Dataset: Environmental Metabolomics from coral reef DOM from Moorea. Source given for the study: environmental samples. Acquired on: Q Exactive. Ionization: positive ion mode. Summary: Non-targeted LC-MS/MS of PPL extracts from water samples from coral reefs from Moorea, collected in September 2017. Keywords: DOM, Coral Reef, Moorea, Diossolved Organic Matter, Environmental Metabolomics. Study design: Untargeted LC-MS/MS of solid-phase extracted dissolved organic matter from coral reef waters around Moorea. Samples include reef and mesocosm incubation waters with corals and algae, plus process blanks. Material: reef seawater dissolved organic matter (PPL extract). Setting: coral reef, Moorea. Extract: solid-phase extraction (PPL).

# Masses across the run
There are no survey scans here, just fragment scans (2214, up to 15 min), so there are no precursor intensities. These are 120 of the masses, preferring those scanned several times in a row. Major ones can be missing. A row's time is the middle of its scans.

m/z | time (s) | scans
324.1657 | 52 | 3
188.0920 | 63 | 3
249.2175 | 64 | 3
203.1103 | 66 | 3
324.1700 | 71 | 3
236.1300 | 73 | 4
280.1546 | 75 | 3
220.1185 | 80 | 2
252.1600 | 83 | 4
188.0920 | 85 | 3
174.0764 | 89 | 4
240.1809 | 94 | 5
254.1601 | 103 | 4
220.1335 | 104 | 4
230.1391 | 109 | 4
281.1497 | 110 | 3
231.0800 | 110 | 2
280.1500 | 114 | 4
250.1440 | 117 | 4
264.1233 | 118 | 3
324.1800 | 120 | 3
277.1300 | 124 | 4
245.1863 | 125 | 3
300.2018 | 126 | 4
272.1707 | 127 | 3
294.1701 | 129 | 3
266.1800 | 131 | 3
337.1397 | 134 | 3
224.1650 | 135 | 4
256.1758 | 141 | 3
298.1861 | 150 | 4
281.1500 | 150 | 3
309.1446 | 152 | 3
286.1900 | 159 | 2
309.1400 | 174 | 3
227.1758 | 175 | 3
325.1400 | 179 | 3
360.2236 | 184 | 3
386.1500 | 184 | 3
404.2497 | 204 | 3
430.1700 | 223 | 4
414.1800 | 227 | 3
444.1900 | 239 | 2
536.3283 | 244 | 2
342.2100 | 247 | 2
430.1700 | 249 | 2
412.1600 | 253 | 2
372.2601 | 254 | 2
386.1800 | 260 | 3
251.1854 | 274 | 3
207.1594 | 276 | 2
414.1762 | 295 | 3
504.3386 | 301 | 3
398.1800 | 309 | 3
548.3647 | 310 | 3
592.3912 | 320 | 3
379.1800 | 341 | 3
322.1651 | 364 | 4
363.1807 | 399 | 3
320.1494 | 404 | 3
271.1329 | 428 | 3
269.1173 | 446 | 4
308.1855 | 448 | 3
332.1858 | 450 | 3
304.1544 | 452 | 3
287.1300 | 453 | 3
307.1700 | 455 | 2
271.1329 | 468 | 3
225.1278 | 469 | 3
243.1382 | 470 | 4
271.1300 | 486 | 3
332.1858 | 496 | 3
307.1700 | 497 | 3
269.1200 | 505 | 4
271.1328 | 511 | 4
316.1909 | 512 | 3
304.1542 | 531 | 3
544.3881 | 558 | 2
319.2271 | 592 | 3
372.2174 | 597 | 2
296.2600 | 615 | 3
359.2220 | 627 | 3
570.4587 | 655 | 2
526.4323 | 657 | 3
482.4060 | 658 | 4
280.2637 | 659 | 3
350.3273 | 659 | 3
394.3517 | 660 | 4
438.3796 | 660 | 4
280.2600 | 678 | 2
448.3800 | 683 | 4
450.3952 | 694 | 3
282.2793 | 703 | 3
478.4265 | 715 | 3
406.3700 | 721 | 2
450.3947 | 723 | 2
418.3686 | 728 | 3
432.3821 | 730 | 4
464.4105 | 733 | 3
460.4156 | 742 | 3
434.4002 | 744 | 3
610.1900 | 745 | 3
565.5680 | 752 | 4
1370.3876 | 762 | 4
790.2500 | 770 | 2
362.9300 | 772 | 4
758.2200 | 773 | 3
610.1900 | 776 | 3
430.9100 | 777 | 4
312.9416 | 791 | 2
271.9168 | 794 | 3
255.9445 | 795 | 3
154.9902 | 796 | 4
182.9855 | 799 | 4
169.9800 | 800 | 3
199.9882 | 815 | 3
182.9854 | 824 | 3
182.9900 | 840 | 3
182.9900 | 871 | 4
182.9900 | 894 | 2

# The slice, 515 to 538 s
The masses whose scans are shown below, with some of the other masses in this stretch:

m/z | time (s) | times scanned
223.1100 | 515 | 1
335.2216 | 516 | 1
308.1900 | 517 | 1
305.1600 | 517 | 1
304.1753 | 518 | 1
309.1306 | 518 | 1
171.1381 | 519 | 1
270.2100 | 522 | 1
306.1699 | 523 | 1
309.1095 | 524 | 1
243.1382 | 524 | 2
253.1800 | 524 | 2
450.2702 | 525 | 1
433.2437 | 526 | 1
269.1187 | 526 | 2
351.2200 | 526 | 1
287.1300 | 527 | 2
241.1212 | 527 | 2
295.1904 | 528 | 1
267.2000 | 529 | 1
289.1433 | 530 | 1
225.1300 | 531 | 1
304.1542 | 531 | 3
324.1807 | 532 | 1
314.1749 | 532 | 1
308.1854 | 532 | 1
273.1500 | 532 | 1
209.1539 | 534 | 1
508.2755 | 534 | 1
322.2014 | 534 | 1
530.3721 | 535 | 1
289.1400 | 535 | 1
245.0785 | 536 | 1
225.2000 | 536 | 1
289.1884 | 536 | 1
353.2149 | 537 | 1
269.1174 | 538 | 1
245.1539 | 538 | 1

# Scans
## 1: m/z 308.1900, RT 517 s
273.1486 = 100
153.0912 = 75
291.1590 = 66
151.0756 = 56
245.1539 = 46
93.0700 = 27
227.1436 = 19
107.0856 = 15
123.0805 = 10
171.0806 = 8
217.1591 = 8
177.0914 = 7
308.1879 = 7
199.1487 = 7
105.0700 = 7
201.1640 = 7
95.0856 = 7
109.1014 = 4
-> Ion formula probably C14H30NO4S+. This ion alone may not settle the call.

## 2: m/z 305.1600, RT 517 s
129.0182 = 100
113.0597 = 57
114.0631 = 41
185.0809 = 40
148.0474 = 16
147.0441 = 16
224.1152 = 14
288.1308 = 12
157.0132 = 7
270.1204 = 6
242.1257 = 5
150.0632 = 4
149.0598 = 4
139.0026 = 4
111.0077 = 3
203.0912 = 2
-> Likely formula C14H24O7 ([M+H]+, ion C14H25O7+). Estimated probability 0.97. Class: Carboxylic acids and derivatives.
Possible structures for C14H24O7 [M+H]+ (probability): 0.18 5-butoxy-3-butoxycarbonyl-3-hydroxy-5-oxopentanoic acid, CCCCOC(=O)CC(O)(CC(=O)O)C(=O)OCCCC | 0.10 1,3-Dibutyl citrate, CCCCOC(=O)CC(O)(CC(=O)OCCCC)C(=O)O | 0.08 CCCCOC(=O)CC(O)(CC(=O)OCC)C(=O)OCC | 0.64 other
Peaks: 113.0597 = C6H9O2+ | 129.0182 = C5H5O4+ | 147.0441 = C9H7O2+ | 149.0598 = C9H9O2+ | 157.0132 = C6H5O5+ | 185.0809 = C9H13O4+

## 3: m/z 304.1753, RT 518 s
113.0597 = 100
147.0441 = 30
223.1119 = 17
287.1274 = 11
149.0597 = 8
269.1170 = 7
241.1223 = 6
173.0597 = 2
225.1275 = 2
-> [M+NH4]+ of C14H22O6; best candidate, uncertain: C=C(C)C(=O)OCCOCCOCCOC(=O)C(=C)C. Estimated probability 0.66.
Possible structures for C14H22O6 [M+NH4]+ (probability): 0.66 C=C(C)C(=O)OCCOCCOCCOC(=O)C(=C)C | 0.34 other
Peaks: 113.0597 = C6H9O2+ | 147.0441 = C9H7O2+ | 149.0597 = C9H9O2+

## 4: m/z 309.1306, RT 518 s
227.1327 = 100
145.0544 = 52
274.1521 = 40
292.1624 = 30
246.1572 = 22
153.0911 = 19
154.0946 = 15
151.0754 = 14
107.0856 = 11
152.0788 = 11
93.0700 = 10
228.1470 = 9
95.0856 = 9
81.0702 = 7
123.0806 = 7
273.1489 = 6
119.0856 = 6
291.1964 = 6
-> Appears at about the same time as scan 3, and together they fit one molecule, C14H22O6, as [M+NH4]+ there and [M+Na]+ here. Going by this scan only: By mass alone: 123.0806 C8H11O+, 119.0856 C9H11+, 107.0856 C8H11+, 95.0856 C7H11+, 93.0700 C7H9+, 81.0702 C6H9+. No confident formula. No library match.

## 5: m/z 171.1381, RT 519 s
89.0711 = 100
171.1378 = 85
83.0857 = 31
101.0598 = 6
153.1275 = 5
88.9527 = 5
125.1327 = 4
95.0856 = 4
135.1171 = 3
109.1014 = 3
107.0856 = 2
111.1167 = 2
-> Likely formula C10H18O2 ([M+H]+, ion C10H19O2+).

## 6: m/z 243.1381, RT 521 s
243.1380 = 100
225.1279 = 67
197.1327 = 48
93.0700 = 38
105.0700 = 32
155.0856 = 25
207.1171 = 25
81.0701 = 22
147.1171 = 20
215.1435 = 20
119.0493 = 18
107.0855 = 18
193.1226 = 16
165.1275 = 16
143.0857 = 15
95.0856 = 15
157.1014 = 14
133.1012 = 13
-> Composition C16H19O2+; not identified further. Estimated probability 1.00.
Peaks: 81.0701 = C6H9+ | 93.0700 = C7H9+ | 95.0856 = C7H11+ | 105.0700 = C8H9+ | 107.0855 = C8H11+ | 119.0493 = C8H7O+ | 133.1012 = C10H13+ | 143.0857 = C11H11+ | 147.1171 = C11H15+ | 155.0856 = C12H11+ | 157.1014 = C12H13+ | 193.1226 = C12H17O2+ | 197.1327 = C15H17+ | 207.1171 = C16H15+ | 215.1435 = C15H19O+ | 225.1279 = C16H17O+ | 243.1380 = precursor

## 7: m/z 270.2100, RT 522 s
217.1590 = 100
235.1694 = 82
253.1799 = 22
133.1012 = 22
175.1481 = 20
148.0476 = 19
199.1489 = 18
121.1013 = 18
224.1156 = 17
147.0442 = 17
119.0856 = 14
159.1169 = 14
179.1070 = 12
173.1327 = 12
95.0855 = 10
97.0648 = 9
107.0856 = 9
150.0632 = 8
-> No confident formula. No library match.

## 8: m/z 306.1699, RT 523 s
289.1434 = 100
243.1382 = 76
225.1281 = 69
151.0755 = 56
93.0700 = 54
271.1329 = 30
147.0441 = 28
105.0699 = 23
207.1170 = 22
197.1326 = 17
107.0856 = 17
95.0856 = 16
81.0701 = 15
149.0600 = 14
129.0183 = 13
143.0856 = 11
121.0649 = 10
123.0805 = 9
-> Likely formula C17H20O4 ([M+NH4]+, ion C17H24NO4+). Estimated probability 0.98.
Peaks: 81.0701 = C6H9+ | 93.0700 = C7H9+ | 95.0856 = C7H11+ | 105.0699 = C8H9+ | 107.0856 = C8H11+ | 121.0649 = C8H9O+ | 123.0805 = C8H11O+ | 129.0183 = C5H5O4+ | 143.0856 = C11H11+ | 147.0441 = C9H7O2+ | 149.0600 = C9H9O2+ | 151.0755 = C9H11O2+ | 197.1326 = C15H17+ | 207.1170 = C16H15+ | 225.1281 = C16H17O+ | 243.1382 = C16H19O2+ | 271.1329 = C17H19O3+ | 289.1434 = C17H21O4+

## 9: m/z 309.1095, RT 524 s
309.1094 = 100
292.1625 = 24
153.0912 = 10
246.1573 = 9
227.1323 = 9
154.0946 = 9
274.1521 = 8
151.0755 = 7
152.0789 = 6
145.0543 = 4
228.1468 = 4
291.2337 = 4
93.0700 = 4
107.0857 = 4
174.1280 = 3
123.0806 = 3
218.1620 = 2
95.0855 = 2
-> Ion formula probably C17H18NaO4+. This ion alone may not settle the call.

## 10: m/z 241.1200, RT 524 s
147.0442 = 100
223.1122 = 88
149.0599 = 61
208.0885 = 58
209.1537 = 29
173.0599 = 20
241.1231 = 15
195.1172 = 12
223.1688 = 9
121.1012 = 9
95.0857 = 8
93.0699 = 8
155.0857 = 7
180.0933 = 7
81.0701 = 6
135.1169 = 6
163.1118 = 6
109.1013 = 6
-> Ion formula probably C14H18NaO2+. This ion alone may not settle the call.

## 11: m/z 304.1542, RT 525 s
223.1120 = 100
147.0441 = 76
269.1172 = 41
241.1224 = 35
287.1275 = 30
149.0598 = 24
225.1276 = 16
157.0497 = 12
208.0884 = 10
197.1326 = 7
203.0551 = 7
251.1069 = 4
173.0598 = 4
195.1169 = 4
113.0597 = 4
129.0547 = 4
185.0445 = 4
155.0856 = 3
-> Likely formula C17H18O4 ([M+NH4]+, ion C17H22NO4+). Estimated probability 0.95.
Peaks: 113.0597 = C6H9O2+ | 147.0441 = C9H7O2+ | 149.0598 = C9H9O2+ | 157.0497 = C7H9O4+ | 173.0598 = C11H9O2+ | 195.1169 = C15H15+ | 197.1326 = C15H17+ | 223.1120 = C16H15O+ | 225.1276 = C16H17O+ | 241.1224 = C16H17O2+ | 251.1069 = C17H15O2+ | 269.1172 = C17H17O3+ | 287.1275 = C17H19O4+

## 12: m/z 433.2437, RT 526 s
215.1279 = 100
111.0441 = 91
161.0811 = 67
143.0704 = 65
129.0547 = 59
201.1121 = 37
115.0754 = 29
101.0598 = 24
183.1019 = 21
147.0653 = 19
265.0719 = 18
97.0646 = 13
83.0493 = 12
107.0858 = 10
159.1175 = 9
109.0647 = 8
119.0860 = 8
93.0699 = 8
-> Likely formula C21H36O9 ([M+H]+, ion C21H37O9+). Estimated probability 0.73.
Peaks: 83.0493 = C5H7O+ | 93.0699 = C7H9+ | 97.0646 = C6H9O+ | 101.0598 = C5H9O2+ | 107.0858 = C8H11+ | 109.0647 = C7H9O+ | 111.0441 = C6H7O2+ | 115.0754 = C6H11O2+ | 119.0860 = C9H11+ | 129.0547 = C6H9O3+ | 143.0704 = C7H11O3+ | 147.0653 = C6H11O4+ | 159.1175 = C12H15+ | 161.0811 = C7H13O4+ | 183.1019 = C10H15O3+ | 201.1121 = C10H17O4+ | 215.1279 = C11H19O4+

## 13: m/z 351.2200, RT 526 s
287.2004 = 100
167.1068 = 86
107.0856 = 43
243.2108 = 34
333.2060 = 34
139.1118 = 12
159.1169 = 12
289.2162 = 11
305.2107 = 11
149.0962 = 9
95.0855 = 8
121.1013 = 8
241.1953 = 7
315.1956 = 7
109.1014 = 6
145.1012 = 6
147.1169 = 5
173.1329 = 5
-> By mass alone: 173.1329 C13H17+, 159.1169 C12H15+, 149.0962 C10H13O+, 147.1169 C11H15+, 145.1012 C11H13+, 139.1118 C9H15O+, 121.1013 C9H13+, 109.1014 C8H13+, 107.0856 C8H11+, 95.0855 C7H11+. Formula candidates: C19H32N2O2P+ 0.14. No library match.

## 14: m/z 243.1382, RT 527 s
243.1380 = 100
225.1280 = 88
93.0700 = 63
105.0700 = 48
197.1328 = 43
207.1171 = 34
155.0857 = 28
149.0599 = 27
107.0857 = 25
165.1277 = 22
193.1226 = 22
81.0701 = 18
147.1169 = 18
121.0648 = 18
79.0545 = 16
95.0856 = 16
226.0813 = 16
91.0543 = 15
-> Composition C16H19O2+; not identified further. Estimated probability 1.00.
Peaks: 79.0545 = C6H7+ | 81.0701 = C6H9+ | 91.0543 = C7H7+ | 93.0700 = C7H9+ | 95.0856 = C7H11+ | 105.0700 = C8H9+ | 107.0857 = C8H11+ | 121.0648 = C8H9O+ | 147.1169 = C11H15+ | 149.0599 = C9H9O2+ | 155.0857 = C12H11+ | 193.1226 = C12H17O2+ | 197.1328 = C15H17+ | 207.1171 = C16H15+ | 225.1280 = C16H17O+ | 243.1380 = precursor

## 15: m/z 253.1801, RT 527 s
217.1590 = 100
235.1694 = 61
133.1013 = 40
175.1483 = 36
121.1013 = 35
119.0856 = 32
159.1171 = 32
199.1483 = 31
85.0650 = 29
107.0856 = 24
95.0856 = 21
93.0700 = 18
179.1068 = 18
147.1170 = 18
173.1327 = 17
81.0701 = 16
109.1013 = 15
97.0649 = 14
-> Likely formula C15H24O3 ([M+H]+, ion C15H25O3+). Estimated probability 0.80.
Peaks: 81.0701 = C6H9+ | 85.0650 = C5H9O+ | 93.0700 = C7H9+ | 95.0856 = C7H11+ | 97.0649 = C6H9O+ | 107.0856 = C8H11+ | 109.1013 = C8H13+ | 119.0856 = C9H11+ | 121.1013 = C9H13+ | 133.1013 = C10H13+ | 147.1170 = C11H15+ | 159.1171 = C12H15+ | 173.1327 = C13H17+ | 175.1483 = C13H19+ | 179.1068 = C11H15O2+ | 199.1483 = C15H19+ | 217.1590 = C15H21O+ | 235.1694 = C15H23O2+

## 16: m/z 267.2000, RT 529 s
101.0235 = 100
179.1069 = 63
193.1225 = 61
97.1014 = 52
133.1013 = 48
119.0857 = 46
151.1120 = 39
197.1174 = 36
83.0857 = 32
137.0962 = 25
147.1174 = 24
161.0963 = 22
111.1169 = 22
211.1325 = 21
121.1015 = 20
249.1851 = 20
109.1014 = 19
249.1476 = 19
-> No confident formula. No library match.

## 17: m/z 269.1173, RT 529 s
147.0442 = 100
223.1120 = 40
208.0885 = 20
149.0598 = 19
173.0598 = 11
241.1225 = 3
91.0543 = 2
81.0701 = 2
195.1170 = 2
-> Composition C17H17O3+; not identified further. Estimated probability 1.00.
Peaks: 147.0442 = C9H7O2+ | 149.0598 = C9H9O2+ | 173.0598 = C11H9O2+ | 208.0885 = C15H12O+• | 223.1120 = C16H15O+

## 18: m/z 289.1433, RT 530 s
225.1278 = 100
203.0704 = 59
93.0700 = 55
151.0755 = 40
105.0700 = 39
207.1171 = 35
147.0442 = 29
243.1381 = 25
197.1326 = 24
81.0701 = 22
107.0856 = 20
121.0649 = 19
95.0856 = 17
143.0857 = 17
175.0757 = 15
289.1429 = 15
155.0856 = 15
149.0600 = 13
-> Composition C17H21O4+; not identified further. Estimated probability 1.00.
Peaks: 81.0701 = C6H9+ | 93.0700 = C7H9+ | 95.0856 = C7H11+ | 105.0700 = C8H9+ | 107.0856 = C8H11+ | 121.0649 = C8H9O+ | 143.0857 = C11H11+ | 147.0442 = C9H7O2+ | 149.0600 = C9H9O2+ | 151.0755 = C9H11O2+ | 155.0856 = C12H11+ | 175.0757 = C11H11O2+ | 197.1326 = C15H17+ | 203.0704 = C12H11O3+ | 207.1171 = C16H15+ | 225.1278 = C16H17O+ | 243.1381 = C16H19O2+ | 289.1429 = precursor

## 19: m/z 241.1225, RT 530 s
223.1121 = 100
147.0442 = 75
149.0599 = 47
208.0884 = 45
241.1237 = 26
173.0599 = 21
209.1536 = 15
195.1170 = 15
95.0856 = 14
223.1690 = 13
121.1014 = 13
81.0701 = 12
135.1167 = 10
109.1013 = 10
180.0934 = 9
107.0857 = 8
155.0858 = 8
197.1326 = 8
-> Composition C16H17O2+; not identified further. Estimated probability 1.00.
Peaks: 81.0701 = C6H9+ | 95.0856 = C7H11+ | 107.0857 = C8H11+ | 109.1013 = C8H13+ | 121.1014 = C9H13+ | 147.0442 = C9H7O2+ | 149.0599 = C9H9O2+ | 155.0858 = C12H11+ | 173.0599 = C11H9O2+ | 195.1170 = C15H15+ | 197.1326 = C15H17+ | 208.0884 = C15H12O+• | 223.1121 = C16H15O+ | 241.1237 = precursor

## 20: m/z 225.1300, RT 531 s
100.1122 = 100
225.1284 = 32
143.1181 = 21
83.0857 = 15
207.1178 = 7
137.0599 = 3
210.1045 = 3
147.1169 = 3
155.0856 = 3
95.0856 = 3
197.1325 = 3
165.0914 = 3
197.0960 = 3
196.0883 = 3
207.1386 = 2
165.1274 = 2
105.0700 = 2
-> By mass alone: 83.0857 C6H11+. No confident formula. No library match.

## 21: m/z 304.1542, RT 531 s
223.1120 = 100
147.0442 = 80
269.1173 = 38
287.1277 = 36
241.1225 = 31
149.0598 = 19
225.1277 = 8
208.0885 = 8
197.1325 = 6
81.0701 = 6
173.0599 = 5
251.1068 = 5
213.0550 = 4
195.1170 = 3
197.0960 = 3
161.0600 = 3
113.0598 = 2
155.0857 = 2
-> Likely formula C17H18O4 ([M+NH4]+, ion C17H22NO4+). Estimated probability 0.96.
Peaks: 81.0701 = C6H9+ | 147.0442 = C9H7O2+ | 149.0598 = C9H9O2+ | 173.0599 = C11H9O2+ | 197.1325 = C15H17+ | 223.1120 = C16H15O+ | 225.1277 = C16H17O+ | 241.1225 = C16H17O2+ | 251.1068 = C17H15O2+ | 269.1173 = C17H17O3+ | 287.1277 = C17H19O4+

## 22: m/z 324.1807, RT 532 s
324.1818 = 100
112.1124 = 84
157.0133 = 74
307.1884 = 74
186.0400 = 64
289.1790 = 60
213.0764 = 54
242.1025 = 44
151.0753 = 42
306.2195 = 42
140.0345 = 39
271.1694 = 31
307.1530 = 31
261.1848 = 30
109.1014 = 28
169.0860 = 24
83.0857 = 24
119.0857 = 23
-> Ion formula probably C17H26NO5+. Estimated probability 0.87.
Peaks: 83.0857 = C6H11+ | 109.1014 = C8H13+ | 112.1124 = C7H14N+ | 119.0857 = C9H11+ | 140.0345 = C6H6NO3+ | 151.0753 = C9H11O2+ | 157.0133 = C6H5O5+ | 169.0860 = C9H13O3+ | 186.0400 = C7H8NO5+ | 213.0764 = C10H13O5+ | 242.1025 = C11H16NO5+ | 324.1818 = precursor

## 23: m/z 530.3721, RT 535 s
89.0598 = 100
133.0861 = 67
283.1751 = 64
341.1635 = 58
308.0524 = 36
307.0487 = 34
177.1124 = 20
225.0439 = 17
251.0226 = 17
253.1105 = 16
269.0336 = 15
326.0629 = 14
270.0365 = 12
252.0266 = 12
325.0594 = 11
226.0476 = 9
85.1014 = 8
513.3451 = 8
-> Ion formula probably C25H56NO8S+. Estimated probability 0.55.
Peaks: 85.1014 = C6H13+ | 89.0598 = C4H9O2+ | 133.0861 = C6H13O3+ | 177.1124 = C8H17O4+ | 225.0439 = C7H13O6S+ | 253.1105 = C10H21O5S+ | 283.1751 = C12H27O7+ | 513.3451 = C25H53O8S+

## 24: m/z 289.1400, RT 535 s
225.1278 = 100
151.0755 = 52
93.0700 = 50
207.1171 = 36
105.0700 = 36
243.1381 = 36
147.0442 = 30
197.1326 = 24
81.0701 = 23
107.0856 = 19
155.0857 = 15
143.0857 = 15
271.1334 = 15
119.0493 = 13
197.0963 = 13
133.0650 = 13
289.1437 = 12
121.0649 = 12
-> By mass alone: 121.0649 C8H9O+, 107.0856 C8H11+, 105.0700 C8H9+, 93.0700 C7H9+, 81.0701 C6H9+. No confident formula. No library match.

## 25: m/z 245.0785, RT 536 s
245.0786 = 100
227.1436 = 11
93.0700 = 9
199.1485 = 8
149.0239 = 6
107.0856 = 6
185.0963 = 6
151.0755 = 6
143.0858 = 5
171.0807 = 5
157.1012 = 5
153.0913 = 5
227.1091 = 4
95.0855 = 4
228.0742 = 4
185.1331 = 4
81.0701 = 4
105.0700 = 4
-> Likely formula C12H14O4 ([M+Na]+, ion C12H14NaO4+). Estimated probability 0.89.
Peaks: 81.0701 = C6H9+ | 93.0700 = C7H9+ | 95.0855 = C7H11+ | 105.0700 = C8H9+ | 107.0856 = C8H11+ | 143.0858 = C11H11+ | 149.0239 = C8H5O3+ | 151.0755 = C9H11O2+ | 153.0913 = C9H13O2+ | 171.0807 = C12H11O+ | 245.0786 = precursor

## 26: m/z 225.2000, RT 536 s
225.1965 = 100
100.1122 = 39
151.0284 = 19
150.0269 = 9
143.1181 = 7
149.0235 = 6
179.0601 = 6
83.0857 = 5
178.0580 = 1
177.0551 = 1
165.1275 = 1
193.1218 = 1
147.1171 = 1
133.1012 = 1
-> No confident formula. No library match.

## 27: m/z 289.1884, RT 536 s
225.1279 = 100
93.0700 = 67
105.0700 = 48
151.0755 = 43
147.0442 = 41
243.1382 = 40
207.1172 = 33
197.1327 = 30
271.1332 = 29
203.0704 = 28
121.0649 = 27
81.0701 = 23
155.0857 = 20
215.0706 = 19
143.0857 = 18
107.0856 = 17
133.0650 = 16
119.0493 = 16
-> By mass alone: 121.0649 C8H9O+, 107.0856 C8H11+, 105.0700 C8H9+, 93.0700 C7H9+, 81.0701 C6H9+. No confident formula. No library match.

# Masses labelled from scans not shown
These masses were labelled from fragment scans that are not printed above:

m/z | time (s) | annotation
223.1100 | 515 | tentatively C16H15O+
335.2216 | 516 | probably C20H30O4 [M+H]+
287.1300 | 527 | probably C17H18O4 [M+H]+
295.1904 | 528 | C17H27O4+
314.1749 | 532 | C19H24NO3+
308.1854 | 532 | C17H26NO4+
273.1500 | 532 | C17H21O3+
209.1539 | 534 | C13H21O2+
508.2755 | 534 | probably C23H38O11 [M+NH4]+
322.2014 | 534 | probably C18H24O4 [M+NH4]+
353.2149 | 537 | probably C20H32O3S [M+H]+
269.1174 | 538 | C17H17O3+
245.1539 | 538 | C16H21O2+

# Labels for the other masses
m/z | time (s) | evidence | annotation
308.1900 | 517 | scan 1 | tentatively C14H30NO4S+
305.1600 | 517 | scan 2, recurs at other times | probably C14H24O7 [M+H]+ (perhaps background, or a peak's tail)
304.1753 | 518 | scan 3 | tentatively C=C(C)C(=O)OCCOCCOCCOC(=O)C(=C)C, C14H22O6 [M+NH4]+, usually a lab contaminant
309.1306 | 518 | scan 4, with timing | probably [M+Na]+ of the molecule that gives 304.1753 (tentatively C=C(C)C(=O)OCCOCCOCCOC(=O)C(=C)C), usually a lab contaminant
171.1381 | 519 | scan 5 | probably C10H18O2 [M+H]+
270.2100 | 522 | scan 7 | unlabelled
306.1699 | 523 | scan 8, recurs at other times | probably C17H20O4 [M+NH4]+ (perhaps background, or a peak's tail)
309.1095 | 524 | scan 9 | tentatively C17H18NaO4+
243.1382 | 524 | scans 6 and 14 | C16H19O2+
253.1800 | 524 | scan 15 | probably C15H24O3 [M+H]+
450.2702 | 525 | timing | probably [M+NH4]+ of the molecule that gives 433.2437 (C21H36O9)
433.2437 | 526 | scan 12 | probably C21H36O9 [M+H]+
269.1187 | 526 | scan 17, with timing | probably [M+H-H2O]+ of the molecule that gives 287.1300 (C17H18O4)
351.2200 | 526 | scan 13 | unlabelled
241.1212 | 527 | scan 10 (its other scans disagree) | tentatively C14H18NaO2+
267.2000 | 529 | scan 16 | unlabelled
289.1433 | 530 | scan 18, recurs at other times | C17H21O4+ (perhaps background, or a peak's tail)
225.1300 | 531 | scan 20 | unlabelled
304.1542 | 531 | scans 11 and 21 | probably C17H18O4 [M+NH4]+
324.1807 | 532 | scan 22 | tentatively C17H26NO5+
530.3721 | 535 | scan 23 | tentatively C25H56NO8S+
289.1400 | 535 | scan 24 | unlabelled
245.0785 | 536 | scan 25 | probably C12H14O4 [M+Na]+
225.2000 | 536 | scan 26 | unlabelled
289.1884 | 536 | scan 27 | unlabelled

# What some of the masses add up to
- At 518 s, 2 masses probably come from one molecule, tentatively C=C(C)C(=O)OCCOCCOCCOC(=O)C(=C)C (C14H22O6), usually a lab contaminant: 304.1753 [M+NH4]+ and 309.1306 [M+Na]+.
- At 526 s, 2 masses probably come from one molecule, C21H36O9: 433.2437 [M+H]+ and 450.2702 [M+NH4]+.
- At 527 s, 2 masses probably come from one molecule, C17H18O4: 287.1300 [M+H]+ and 269.1187 [M+H-H2O]+.